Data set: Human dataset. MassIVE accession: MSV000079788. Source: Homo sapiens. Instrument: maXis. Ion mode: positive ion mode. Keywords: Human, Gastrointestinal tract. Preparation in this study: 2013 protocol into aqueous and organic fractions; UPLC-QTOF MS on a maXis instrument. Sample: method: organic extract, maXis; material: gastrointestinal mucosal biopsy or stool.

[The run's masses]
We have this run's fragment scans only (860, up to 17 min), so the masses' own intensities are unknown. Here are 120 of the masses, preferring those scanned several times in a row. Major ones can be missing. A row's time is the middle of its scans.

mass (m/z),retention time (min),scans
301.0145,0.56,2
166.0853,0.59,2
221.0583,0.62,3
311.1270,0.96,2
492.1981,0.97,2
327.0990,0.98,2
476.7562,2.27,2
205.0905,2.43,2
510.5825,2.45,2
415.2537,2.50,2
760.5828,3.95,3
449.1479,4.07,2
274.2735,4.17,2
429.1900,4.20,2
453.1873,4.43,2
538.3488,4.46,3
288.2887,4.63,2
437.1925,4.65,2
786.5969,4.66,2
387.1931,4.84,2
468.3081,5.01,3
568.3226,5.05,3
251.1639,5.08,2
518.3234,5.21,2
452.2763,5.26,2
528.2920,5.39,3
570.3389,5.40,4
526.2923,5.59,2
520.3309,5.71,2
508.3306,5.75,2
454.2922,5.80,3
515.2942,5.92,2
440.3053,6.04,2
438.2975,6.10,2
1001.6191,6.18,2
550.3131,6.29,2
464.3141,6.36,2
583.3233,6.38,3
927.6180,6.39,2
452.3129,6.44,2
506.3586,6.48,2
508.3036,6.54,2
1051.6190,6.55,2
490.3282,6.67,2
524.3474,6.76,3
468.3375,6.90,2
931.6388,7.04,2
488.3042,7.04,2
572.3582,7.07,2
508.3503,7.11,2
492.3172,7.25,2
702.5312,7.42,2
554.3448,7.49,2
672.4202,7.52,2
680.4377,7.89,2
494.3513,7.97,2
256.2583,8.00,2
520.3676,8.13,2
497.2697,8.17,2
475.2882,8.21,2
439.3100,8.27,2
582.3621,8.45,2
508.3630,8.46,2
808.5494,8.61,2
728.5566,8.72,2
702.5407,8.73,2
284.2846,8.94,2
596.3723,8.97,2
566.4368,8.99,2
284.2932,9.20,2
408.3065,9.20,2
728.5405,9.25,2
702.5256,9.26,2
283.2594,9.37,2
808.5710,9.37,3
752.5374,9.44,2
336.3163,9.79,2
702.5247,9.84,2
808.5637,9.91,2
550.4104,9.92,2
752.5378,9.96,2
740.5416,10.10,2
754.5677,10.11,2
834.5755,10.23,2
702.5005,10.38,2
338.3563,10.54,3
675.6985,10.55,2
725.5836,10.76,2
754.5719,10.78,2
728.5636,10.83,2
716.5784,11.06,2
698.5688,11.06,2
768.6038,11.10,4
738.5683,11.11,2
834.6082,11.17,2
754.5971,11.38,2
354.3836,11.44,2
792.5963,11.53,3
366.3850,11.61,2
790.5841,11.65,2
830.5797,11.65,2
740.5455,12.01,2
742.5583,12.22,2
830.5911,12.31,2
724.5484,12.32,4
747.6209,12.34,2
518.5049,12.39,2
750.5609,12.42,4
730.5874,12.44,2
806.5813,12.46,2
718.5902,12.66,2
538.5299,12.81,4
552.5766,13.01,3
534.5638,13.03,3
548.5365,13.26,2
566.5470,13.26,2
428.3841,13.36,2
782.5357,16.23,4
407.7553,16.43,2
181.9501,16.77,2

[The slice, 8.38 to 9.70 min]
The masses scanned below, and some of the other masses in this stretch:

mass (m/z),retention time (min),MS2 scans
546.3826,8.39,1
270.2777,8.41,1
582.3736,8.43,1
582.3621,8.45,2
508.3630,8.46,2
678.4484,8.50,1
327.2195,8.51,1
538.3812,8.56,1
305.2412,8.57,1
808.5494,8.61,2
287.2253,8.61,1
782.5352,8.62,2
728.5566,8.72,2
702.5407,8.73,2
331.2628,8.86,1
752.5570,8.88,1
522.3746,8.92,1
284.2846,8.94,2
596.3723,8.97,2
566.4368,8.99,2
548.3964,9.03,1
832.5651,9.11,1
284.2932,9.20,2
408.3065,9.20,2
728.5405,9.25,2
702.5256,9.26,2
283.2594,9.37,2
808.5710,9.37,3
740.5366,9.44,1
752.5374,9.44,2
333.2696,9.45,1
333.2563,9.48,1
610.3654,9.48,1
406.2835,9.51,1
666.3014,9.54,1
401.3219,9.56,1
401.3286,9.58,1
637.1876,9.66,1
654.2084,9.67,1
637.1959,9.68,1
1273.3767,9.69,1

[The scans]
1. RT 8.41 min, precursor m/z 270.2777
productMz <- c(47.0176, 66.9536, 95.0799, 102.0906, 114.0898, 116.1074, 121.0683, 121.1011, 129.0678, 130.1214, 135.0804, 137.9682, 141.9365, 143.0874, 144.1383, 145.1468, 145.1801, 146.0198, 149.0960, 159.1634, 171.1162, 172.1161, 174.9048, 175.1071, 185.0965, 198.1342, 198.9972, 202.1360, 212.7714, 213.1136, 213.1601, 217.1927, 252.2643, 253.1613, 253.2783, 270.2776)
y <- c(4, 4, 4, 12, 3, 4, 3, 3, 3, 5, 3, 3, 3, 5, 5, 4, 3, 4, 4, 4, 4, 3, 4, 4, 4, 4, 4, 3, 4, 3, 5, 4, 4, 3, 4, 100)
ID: Tentative composition C17H36NO+.

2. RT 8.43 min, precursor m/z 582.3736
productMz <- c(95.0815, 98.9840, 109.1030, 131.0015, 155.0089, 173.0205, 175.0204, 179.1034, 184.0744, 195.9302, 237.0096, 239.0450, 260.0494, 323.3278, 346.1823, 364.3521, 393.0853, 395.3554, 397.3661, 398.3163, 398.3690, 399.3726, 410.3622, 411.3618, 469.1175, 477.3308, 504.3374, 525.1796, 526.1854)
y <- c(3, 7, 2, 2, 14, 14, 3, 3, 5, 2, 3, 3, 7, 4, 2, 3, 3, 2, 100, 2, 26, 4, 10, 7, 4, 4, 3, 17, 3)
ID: Tentative composition C28H57NO9P+. A better scan would help confirm this. (p = 0.69).
Peak assignments:
- 98.9840 H4O4P+
- 155.0089 C3H8O5P+
- 173.0205 C3H10O6P+
- 397.3661 C25H49O3+
- 410.3622 C25H48NO3+
- 477.3308 C25H50O6P+

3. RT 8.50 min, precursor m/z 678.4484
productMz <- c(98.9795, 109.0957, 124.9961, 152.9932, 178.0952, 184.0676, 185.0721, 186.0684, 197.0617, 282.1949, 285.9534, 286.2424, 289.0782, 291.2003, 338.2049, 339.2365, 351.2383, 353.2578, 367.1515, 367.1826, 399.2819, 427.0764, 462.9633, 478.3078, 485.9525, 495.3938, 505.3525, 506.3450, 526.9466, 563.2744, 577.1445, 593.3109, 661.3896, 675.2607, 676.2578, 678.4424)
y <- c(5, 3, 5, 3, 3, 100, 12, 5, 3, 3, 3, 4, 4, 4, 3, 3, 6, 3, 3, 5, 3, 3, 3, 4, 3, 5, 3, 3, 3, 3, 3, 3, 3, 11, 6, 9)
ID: Tentative composition C38H65NO7P+. Much of the strong signal is not assigned to this ion.

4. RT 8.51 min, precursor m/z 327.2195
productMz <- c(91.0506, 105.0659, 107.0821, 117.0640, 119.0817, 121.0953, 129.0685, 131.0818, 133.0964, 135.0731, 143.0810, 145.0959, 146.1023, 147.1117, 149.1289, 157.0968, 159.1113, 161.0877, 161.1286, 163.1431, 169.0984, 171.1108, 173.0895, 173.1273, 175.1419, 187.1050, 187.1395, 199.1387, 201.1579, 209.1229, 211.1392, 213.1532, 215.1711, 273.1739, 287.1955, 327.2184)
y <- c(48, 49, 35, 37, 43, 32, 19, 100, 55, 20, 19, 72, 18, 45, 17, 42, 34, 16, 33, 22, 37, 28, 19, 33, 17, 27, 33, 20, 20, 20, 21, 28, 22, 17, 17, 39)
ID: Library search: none. Formula: undetermined.

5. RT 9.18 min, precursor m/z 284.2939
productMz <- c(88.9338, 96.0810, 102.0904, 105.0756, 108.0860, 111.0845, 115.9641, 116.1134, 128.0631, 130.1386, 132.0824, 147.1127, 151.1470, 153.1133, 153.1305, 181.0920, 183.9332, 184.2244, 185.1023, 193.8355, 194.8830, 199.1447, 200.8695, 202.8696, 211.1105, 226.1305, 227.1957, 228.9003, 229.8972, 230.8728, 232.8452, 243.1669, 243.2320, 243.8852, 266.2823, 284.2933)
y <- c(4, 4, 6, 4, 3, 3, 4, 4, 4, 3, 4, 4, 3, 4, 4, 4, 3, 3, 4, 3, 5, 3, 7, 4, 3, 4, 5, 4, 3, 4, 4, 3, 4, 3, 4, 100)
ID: Tentative composition C18H38NO+.

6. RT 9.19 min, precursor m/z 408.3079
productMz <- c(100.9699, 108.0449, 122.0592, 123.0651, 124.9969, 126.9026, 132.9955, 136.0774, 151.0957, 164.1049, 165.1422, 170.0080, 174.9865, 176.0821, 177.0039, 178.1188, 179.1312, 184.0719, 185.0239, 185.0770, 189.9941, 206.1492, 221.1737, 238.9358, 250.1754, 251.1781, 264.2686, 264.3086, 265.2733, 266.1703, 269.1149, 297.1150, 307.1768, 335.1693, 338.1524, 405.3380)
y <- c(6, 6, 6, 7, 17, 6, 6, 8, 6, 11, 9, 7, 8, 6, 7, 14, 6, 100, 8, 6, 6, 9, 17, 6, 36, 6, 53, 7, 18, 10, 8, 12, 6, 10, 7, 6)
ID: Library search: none. Formula: undetermined. Small ions: 170.0080 C6H4NO5+, 108.0449 C6H6NO+.

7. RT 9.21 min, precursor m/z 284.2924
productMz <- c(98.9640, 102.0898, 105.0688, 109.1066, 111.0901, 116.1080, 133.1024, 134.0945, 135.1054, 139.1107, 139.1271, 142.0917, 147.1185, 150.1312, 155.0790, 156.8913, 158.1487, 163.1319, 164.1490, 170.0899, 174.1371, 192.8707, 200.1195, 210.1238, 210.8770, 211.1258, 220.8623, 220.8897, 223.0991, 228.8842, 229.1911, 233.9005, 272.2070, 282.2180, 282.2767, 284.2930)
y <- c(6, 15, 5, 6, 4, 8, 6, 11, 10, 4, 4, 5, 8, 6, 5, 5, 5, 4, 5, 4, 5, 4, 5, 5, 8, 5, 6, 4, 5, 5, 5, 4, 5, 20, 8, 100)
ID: Tentative composition C18H38NO+. A better scan would help confirm this.

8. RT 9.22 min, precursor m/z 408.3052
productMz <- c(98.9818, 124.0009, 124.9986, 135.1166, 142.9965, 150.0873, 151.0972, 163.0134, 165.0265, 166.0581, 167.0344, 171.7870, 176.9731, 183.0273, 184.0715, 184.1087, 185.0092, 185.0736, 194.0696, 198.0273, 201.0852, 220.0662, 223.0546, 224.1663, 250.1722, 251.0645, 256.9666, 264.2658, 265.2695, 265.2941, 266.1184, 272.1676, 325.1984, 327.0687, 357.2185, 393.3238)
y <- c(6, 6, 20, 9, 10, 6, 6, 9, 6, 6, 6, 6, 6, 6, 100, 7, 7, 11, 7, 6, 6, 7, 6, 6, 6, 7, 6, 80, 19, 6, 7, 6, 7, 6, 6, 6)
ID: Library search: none. Formula: undetermined. Small ions: 142.9965 C5H3O5+, 135.1166 C10H15+.

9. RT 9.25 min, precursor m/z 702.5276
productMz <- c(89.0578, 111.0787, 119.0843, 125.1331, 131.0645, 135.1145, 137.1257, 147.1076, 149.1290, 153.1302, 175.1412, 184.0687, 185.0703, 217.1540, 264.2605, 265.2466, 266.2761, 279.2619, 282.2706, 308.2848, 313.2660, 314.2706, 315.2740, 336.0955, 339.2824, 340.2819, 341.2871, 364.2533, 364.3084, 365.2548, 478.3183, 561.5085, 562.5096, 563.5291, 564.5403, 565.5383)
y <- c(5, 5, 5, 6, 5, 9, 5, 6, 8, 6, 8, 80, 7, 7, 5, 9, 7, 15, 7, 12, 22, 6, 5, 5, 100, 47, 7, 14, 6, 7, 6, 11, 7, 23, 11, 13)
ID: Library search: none. Formula: undetermined. Losses from the precursor: C2H8NO4P to 561.5085. Small ions: 119.0843 C9H11+.

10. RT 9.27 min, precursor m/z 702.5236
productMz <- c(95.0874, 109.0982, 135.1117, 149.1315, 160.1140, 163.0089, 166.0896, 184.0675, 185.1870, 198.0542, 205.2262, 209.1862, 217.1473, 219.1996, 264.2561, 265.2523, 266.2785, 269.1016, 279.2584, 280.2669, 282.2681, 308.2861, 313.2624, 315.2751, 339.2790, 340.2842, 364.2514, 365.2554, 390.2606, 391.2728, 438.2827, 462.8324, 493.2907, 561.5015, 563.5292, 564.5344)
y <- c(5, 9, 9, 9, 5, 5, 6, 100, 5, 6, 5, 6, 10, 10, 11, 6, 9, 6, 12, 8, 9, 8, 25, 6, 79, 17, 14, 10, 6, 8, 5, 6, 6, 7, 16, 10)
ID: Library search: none. Formula: undetermined. Small ions: 149.1315 C11H17+, 135.1117 C5H15N2O2+.

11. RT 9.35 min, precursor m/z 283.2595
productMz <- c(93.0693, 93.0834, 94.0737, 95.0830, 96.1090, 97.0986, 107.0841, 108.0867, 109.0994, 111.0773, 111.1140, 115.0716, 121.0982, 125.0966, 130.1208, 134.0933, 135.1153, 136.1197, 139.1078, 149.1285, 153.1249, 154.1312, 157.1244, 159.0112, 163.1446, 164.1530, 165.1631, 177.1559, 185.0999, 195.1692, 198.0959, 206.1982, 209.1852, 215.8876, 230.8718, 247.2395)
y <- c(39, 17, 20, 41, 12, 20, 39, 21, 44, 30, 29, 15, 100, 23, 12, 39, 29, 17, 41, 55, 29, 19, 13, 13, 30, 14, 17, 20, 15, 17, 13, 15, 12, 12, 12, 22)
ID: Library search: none. Formula: undetermined.

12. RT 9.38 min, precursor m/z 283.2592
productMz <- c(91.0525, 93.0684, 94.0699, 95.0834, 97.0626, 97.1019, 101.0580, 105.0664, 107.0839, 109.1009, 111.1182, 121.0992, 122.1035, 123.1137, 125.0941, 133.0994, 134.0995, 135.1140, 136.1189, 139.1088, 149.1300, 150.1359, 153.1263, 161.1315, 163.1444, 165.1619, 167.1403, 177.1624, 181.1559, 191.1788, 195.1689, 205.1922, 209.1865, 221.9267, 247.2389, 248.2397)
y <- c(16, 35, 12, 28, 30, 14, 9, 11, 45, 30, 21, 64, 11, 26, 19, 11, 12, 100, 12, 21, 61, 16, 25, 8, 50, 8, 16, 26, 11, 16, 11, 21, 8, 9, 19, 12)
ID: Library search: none. Formula: undetermined.

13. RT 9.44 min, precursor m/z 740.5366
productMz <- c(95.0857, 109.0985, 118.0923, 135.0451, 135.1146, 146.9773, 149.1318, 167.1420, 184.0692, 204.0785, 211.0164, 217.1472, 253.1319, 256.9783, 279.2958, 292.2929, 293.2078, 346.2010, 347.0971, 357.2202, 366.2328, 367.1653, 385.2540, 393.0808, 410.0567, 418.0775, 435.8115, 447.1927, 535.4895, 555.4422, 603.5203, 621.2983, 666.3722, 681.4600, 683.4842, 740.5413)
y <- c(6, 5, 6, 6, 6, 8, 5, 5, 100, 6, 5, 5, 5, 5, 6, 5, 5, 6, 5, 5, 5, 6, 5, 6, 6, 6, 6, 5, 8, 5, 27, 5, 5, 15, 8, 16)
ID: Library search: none. Formula: undetermined. Losses from the precursor: C3H9N to 681.4600. Small ions: 95.0857 C7H11+.

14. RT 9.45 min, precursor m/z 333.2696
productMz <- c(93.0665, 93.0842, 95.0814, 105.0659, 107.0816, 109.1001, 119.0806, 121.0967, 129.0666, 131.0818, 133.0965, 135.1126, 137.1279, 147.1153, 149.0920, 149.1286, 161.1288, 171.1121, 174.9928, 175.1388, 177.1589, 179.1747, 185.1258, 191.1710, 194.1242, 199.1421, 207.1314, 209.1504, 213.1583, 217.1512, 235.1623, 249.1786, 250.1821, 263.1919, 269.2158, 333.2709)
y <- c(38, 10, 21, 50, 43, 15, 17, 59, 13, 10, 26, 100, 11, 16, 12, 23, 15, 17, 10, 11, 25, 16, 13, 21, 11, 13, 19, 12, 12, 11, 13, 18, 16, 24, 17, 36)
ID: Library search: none. Formula: undetermined. Small ions: 133.0965 C5H13N2O2+, 119.0806 C4H11N2O2+, 109.1001 C8H13+.

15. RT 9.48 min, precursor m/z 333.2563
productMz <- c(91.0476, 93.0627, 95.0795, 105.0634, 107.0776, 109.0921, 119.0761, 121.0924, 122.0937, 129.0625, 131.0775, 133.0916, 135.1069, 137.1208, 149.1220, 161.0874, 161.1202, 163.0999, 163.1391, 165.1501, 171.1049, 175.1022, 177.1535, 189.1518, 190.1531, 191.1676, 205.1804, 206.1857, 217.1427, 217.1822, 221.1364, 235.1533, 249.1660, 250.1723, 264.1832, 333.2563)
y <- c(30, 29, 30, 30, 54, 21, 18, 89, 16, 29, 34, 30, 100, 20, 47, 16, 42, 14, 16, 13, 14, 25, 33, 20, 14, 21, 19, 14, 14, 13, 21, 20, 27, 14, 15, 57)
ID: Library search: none. Formula: undetermined.

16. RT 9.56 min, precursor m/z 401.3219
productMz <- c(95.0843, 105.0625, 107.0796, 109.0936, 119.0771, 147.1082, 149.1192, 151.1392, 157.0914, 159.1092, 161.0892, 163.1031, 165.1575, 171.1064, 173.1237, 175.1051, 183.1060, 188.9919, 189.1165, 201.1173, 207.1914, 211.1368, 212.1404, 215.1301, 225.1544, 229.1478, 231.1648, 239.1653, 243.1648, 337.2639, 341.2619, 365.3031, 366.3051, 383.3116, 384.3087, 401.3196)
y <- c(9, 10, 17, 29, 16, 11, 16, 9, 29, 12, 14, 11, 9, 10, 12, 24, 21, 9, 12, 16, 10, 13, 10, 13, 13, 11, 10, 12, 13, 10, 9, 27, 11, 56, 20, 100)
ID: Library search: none. Formula: undetermined. Losses from the precursor: H2O to 383.3116. Small ions: 95.0843 C7H11+.

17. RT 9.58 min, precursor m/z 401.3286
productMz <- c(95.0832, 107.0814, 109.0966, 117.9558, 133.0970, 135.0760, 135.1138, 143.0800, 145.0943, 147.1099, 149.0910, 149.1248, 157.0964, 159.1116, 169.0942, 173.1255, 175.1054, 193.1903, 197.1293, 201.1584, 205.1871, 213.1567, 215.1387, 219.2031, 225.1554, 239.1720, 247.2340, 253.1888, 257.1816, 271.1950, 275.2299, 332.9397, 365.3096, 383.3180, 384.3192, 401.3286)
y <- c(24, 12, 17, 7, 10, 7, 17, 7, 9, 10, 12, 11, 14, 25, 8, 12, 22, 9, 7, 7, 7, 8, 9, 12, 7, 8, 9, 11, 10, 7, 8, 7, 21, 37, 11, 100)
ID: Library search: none. Formula: undetermined. Losses from the precursor: H2O to 383.3180. Small ions: 149.0910 C5H13N2O3+.

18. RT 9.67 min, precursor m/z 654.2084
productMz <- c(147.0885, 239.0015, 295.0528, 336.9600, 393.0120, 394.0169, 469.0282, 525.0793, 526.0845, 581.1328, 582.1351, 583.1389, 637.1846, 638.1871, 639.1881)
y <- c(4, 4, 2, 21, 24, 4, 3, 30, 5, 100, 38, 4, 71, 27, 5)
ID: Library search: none. Formula: undetermined.

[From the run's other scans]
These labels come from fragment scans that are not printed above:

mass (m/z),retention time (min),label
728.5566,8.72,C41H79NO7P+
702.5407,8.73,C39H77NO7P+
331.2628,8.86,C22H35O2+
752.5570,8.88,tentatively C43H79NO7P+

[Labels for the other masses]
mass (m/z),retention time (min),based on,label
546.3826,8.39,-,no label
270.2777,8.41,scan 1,tentatively C17H36NO+
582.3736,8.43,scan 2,tentatively C28H57NO9P+
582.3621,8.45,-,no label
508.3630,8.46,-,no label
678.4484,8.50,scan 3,tentatively C38H65NO7P+ (the spectrum may be mixed)
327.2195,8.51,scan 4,no label
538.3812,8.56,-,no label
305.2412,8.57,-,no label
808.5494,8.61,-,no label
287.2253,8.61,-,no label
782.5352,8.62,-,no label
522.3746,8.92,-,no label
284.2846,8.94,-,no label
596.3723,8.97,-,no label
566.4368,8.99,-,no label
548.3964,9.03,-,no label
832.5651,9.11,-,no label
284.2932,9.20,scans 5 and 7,tentatively C18H38NO+
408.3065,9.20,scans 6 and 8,no label
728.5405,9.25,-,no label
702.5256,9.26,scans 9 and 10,no label
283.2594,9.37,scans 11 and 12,no label
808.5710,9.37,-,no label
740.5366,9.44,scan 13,no label
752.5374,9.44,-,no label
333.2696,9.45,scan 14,no label
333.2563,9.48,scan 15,no label
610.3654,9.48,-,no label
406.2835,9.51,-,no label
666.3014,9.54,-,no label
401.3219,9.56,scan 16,no label
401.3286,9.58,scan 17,no label
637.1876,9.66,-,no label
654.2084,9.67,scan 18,no label
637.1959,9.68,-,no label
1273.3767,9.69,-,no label